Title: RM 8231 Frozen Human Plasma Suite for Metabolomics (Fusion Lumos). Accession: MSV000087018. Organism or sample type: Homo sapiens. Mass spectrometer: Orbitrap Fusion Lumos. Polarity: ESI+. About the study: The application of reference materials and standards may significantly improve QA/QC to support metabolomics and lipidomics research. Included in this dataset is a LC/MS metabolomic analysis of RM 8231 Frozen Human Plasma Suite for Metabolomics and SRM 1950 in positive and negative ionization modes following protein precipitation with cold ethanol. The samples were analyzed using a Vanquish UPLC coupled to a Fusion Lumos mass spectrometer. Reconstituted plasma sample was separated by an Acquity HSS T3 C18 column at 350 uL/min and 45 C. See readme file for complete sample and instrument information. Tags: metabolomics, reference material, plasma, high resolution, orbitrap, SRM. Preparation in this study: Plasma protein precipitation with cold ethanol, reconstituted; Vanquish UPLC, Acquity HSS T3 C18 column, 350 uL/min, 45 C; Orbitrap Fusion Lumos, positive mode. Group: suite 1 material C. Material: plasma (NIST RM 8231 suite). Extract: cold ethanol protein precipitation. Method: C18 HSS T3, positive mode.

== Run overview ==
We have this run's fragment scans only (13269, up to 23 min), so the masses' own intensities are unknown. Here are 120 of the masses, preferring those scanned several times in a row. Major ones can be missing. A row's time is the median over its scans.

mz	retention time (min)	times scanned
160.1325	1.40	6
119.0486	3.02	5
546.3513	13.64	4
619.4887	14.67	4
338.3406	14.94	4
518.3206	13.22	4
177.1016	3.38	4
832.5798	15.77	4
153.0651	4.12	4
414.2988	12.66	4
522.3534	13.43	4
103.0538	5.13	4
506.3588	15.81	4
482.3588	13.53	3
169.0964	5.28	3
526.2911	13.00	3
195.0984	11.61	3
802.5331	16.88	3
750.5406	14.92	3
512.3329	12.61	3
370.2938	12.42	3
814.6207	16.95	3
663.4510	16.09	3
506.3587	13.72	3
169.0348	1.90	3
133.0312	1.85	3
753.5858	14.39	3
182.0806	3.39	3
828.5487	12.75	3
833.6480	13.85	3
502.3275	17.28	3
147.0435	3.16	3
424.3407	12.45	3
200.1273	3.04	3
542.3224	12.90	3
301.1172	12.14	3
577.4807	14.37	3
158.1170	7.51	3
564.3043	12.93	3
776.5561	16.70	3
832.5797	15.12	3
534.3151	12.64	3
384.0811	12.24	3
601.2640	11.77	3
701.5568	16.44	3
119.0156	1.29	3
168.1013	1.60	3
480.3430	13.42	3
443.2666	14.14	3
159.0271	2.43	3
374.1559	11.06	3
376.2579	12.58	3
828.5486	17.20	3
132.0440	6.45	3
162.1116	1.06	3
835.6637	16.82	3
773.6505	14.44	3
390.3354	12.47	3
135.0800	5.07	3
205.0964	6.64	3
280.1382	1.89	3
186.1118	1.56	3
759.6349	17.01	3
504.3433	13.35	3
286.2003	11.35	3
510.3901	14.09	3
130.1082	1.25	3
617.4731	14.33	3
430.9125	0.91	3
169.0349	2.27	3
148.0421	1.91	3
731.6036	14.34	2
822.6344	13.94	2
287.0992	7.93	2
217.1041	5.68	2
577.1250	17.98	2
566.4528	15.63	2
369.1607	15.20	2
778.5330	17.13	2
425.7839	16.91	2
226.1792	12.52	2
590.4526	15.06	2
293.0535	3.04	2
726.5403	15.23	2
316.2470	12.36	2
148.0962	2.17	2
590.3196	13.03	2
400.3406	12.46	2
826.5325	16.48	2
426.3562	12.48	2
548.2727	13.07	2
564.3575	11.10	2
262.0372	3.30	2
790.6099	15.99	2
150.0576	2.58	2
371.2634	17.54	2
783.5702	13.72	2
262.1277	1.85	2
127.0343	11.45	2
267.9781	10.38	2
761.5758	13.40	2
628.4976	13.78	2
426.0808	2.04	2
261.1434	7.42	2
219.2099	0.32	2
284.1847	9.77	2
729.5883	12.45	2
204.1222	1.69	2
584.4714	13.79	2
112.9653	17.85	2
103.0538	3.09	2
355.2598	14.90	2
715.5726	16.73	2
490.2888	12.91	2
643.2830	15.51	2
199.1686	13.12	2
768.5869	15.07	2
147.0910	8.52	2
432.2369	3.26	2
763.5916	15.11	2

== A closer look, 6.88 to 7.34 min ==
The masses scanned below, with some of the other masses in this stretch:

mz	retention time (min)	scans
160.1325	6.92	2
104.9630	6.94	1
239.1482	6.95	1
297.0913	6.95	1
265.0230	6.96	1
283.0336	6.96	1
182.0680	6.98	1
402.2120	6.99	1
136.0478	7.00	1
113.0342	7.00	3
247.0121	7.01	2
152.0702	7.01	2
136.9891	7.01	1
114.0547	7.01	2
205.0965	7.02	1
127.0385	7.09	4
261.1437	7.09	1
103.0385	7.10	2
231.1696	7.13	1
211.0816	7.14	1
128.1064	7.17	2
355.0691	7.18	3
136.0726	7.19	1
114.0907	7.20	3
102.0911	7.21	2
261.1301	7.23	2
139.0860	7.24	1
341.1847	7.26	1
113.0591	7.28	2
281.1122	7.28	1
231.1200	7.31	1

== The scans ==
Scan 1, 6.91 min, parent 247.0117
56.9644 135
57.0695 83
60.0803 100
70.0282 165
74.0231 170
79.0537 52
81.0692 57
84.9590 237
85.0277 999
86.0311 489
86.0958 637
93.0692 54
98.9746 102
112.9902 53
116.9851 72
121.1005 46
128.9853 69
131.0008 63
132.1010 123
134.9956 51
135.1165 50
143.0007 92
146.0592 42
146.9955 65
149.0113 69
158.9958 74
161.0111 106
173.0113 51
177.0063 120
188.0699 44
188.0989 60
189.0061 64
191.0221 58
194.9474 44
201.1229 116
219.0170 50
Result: Probably not a sample metabolite as such: calcium adduct ion, CaC7H11O7+. Estimated probability 0.54.

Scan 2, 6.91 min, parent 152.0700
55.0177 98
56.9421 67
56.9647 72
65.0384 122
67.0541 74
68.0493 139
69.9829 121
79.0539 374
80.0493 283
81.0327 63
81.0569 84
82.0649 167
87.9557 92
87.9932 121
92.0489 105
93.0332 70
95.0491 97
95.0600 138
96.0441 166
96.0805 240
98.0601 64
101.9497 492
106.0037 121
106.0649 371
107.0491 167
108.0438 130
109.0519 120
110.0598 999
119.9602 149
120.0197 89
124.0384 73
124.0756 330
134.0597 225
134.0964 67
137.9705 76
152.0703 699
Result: Losses from the precursor: H2O to 134.0597, CO to 124.0756, C2H2O to 110.0598, CH2O2 to 106.0649. Low-mass fragments fit 124.0384 C6H6NO2+, 108.0438 C6H6NO+, 96.0805 C6H10N+, 96.0441 C5H6NO+, 95.0600 C5H7N2+, 93.0332 C6H5O+, 92.0489 C6H6N+, 82.0649 C5H8N+, 81.0327 C5H5O+, 80.0493 C5H6N+, 79.0539 C6H7+, 68.0493 C4H6N+, 67.0541 C5H7+, 65.0384 C5H5+, 55.0177 C3H3O+.

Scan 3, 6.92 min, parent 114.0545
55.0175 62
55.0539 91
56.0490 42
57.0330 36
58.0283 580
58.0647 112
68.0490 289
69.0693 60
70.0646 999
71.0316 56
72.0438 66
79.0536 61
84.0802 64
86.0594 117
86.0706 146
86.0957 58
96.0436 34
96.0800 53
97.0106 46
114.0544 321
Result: Ion C5H8NO2+, likely [M+H]+ of C5H7NO2; structure open. Estimated probability 0.88.
Candidates for C5H7NO2 [M+H]+, with the chance of each: N-Methylsuccinimide, CN1C(=O)CCC1=O, p=0.11 | prop-2-ynyl N-methylcarbamate, C#CCOC(=O)NC, p=0.04 | not listed, p=0.85
Peak formulas, by exact mass: 55.0175 C3H3O+ (loss of C2H5NO) | 55.0539 C4H7+ (loss of CHNO2) | 56.0490 C3H6N+ (loss of C2H2O2) | 58.0283 C2H4NO+ (loss of C3H4O) | 58.0647 C3H8N+ (loss of C2O2) | 68.0490 C4H6N+ (loss of CH2O2) | 70.0646 C4H8N+ (loss of CO2) | 72.0438 C3H6NO+ (loss of C2H2O) | 86.0594 C4H8NO+ (loss of CO) | 114.0544 C5H8NO2+ (precursor)

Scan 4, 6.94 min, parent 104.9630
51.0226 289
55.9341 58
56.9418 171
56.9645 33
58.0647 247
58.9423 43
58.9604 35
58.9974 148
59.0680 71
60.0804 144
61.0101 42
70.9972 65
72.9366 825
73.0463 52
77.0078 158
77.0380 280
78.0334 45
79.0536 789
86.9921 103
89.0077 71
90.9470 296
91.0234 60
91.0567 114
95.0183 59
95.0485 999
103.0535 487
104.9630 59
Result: Losses from the precursor: CH4O to 72.9366.

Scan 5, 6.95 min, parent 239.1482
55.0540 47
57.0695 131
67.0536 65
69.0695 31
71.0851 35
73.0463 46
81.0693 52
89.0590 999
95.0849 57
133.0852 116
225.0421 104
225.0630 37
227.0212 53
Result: [M+H]+ of C10H22O6, probably pentaethylene glycol, OCCOCCOCCOCCOCCO. Estimated probability 0.85.
Candidates for C10H22O6 [M+H]+, with the chance of each: pentaethylene glycol, OCCOCCOCCOCCOCCO, p=0.85 | not listed, p=0.15
Peak formulas, by exact mass: 55.0540 C4H7+ | 57.0695 C4H9+ | 67.0536 C5H7+ | 81.0693 C6H9+ | 89.0590 C4H9O2+ (*CCOCCO) | 95.0849 C7H11+ | 133.0852 C6H13O3+ (*CCOCCOCCO)

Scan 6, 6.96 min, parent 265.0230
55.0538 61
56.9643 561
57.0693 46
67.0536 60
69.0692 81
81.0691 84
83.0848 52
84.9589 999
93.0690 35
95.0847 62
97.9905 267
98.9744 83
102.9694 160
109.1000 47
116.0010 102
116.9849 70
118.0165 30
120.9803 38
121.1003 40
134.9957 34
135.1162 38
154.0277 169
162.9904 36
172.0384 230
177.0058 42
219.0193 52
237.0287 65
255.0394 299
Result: Losses from the precursor: C6H10O5 to 102.9694, C6H12O6 to 84.9589. Low-mass fragments fit 55.0538 C4H7+.

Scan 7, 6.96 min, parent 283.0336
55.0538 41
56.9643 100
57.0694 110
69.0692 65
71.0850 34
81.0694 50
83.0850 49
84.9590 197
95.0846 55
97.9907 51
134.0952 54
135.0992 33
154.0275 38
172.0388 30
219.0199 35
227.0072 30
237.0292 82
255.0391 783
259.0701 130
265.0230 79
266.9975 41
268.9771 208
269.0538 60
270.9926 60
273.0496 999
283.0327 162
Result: Probably not a sample metabolite as such: calcium adduct ion, CaC8H11N4O5+. Estimated probability 0.64.

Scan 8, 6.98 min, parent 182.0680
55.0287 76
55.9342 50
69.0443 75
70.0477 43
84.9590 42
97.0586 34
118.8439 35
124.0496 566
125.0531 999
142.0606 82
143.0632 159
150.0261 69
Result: Low-mass fragments fit 124.0496 C5H6N3O+, 69.0443 C3H5N2+, 55.0287 C2H3N2+.

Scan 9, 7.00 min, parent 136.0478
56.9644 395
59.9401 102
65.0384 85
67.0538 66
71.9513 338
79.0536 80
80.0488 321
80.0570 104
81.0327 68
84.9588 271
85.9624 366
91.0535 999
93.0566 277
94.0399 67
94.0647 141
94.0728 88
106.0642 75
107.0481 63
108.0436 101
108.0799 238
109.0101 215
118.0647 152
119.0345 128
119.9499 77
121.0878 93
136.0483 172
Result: Ion formula C4H7N3NaO+; adduct and structure open. Another ion of the same compound would help confirm this.

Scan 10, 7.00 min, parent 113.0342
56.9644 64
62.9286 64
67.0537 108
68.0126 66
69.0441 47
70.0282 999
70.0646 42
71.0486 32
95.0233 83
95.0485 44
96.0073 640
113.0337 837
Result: [M+H]+ of C4H4N2O2; best candidate, uncertain: Uracil, O=c1cc[nH]c(=O)[nH]1. Estimated probability 0.61. Likely class: Diazines.
Candidates for C4H4N2O2 [M+H]+, with the chance of each: Uracil, O=c1cc[nH]c(=O)[nH]1, p=0.61 | not listed, p=0.39
Peak formulas, by exact mass: 68.0126 C3H2NO+ (loss of CH3NO) | 69.0441 C3H5N2+ (loss of CO2) | 70.0282 C3H4NO+ (loss of HNCO) | 95.0233 C4H3N2O+ (loss of H2O) | 96.0073 C4H2NO2+ (loss of NH3) | 113.0337 C4H5N2O2+ (precursor)

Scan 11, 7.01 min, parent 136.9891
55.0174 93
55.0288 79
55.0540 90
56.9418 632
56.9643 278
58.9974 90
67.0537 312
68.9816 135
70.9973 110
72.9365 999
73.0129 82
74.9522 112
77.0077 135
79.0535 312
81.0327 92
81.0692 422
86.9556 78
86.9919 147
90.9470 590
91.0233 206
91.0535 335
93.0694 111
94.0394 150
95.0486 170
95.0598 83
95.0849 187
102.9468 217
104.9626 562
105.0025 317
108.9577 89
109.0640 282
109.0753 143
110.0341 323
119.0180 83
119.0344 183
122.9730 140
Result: Probably not a sample metabolite as such: iron adduct ion, FeC2H9O3+. Estimated probability 0.97.

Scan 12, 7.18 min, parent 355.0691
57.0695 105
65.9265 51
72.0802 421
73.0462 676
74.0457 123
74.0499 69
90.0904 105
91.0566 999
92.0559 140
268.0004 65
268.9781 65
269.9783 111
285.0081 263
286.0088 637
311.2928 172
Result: Low-mass fragments fit 90.0904 C4H12NO+, 72.0802 C4H10N+, 57.0695 C4H9+.

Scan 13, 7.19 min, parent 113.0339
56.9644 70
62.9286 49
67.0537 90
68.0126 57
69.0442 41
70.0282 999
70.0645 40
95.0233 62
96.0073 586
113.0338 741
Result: [M+H]+ of C4H4N2O2; best candidate, uncertain: Uracil, O=c1cc[nH]c(=O)[nH]1. Estimated probability 0.61.
Candidates for C4H4N2O2 [M+H]+, with the chance of each: Uracil, O=c1cc[nH]c(=O)[nH]1, p=0.61 | not listed, p=0.39
Peak formulas, by exact mass: 68.0126 C3H2NO+ (loss of CH3NO) | 69.0442 C3H5N2+ (loss of CO2) | 70.0282 C3H4NO+ (loss of HNCO) | 95.0233 C4H3N2O+ (loss of H2O) | 96.0073 C4H2NO2+ (loss of NH3) | 113.0338 C4H5N2O2+ (precursor)

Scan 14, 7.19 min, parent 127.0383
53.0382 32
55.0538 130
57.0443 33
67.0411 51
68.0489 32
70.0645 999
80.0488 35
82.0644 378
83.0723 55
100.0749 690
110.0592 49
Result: Low-mass fragments fit 55.0538 C4H7+.

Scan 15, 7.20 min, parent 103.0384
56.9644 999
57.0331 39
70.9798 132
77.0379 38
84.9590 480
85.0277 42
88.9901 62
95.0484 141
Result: Best ion formula, uncertain: C4H7O3+. This spectrum alone may not be enough to confirm it. Some main peaks are unassigned, so the spectrum may be mixed.

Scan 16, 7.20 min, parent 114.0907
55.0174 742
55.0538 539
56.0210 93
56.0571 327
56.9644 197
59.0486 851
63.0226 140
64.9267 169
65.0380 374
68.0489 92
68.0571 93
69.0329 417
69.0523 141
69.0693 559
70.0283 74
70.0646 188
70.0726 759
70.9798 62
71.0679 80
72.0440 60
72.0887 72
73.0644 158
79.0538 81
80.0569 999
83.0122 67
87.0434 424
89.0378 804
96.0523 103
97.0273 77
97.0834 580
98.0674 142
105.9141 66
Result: Ion C6H12NO+, likely [M+H]+ of C6H11NO; structure open. Some main peaks are unassigned, so the spectrum may be mixed.

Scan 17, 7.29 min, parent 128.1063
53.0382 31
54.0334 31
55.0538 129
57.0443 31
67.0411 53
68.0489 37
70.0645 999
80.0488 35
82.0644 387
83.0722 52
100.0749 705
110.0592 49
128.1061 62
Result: Ion formula C7H14NO+; adduct and structure open. Estimated probability 0.92.
Peak formulas, by exact mass: 55.0538 C4H7+ (loss of C3H7NO) | 70.0645 C4H8N+ (loss of C3H6O) | 82.0644 C5H8N+ (loss of C2H6O) | 100.0749 C5H10NO+ (loss of C2H4) | 128.1061 C7H14NO+ (precursor)

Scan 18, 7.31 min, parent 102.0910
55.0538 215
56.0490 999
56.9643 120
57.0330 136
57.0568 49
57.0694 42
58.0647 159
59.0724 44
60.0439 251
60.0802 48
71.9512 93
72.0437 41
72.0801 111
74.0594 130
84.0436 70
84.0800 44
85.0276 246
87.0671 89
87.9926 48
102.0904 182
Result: Ion formula C5H12NO+; adduct and structure open. May be an in-source fragment. Estimated probability 1.00.
Peak formulas, by exact mass: 55.0538 C4H7+ (loss of CH5NO) | 56.0490 C3H6N+ (loss of C2H6O) | 57.0330 C3H5O+ (loss of C2H7N) | 57.0694 C4H9+ (loss of CH3NO) | 58.0647 C3H8N+ (loss of C2H4O) | 60.0439 C2H6NO+ (loss of C3H6) | 60.0802 C3H10N+ (loss of C2H2O) | 72.0437 C3H6NO+ (loss of C2H6) | 72.0801 C4H10N+ (loss of CH2O) | 74.0594 C3H8NO+ (loss of C2H4) | 84.0800 C5H10N+ (loss of H2O) | 102.0904 C5H12NO+ (precursor)

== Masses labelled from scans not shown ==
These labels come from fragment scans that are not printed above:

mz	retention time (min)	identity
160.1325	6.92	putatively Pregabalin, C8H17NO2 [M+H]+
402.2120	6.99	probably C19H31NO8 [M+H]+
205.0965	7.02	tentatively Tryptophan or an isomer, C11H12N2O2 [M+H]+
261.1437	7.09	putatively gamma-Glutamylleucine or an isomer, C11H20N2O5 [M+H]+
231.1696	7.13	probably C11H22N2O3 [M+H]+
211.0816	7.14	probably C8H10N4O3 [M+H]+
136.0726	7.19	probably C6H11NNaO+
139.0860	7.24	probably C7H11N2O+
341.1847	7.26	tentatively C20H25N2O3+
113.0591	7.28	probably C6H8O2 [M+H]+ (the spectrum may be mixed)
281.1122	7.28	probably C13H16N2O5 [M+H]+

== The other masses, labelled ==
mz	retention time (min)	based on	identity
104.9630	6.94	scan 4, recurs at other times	unknown (perhaps background, or a peak's tail)
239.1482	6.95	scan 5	likely pentaethylene glycol, C10H22O6 [M+H]+, usually a lab contaminant
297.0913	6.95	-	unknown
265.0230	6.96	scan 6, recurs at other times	unknown (perhaps background, or a peak's tail)
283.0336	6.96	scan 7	probably a calcium adduct ion
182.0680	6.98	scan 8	unknown
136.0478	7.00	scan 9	probably C4H7N3NaO+
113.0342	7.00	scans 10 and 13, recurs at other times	tentatively Uracil, C4H4N2O2 [M+H]+ (perhaps background, or a peak's tail)
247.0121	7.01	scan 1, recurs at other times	probably a calcium adduct ion (perhaps background, or a peak's tail)
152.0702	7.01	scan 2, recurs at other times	unknown (perhaps background, or a peak's tail)
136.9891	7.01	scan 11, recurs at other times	probably an iron adduct ion (perhaps background, or a peak's tail)
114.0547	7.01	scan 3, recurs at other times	probably C5H7NO2 [M+H]+ (perhaps background, or a peak's tail)
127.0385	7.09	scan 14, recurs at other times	unknown (perhaps background, or a peak's tail)
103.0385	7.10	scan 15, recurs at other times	tentatively C4H7O3+ (the spectrum may be mixed) (perhaps background, or a peak's tail)
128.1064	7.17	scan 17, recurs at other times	C7H14NO+ (perhaps background, or a peak's tail)
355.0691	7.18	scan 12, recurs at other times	unknown (perhaps background, or a peak's tail)
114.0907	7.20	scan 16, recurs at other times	probably C6H11NO [M+H]+ (the spectrum may be mixed) (perhaps background, or a peak's tail)
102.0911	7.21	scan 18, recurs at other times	C5H12NO+ (perhaps background, or a peak's tail)
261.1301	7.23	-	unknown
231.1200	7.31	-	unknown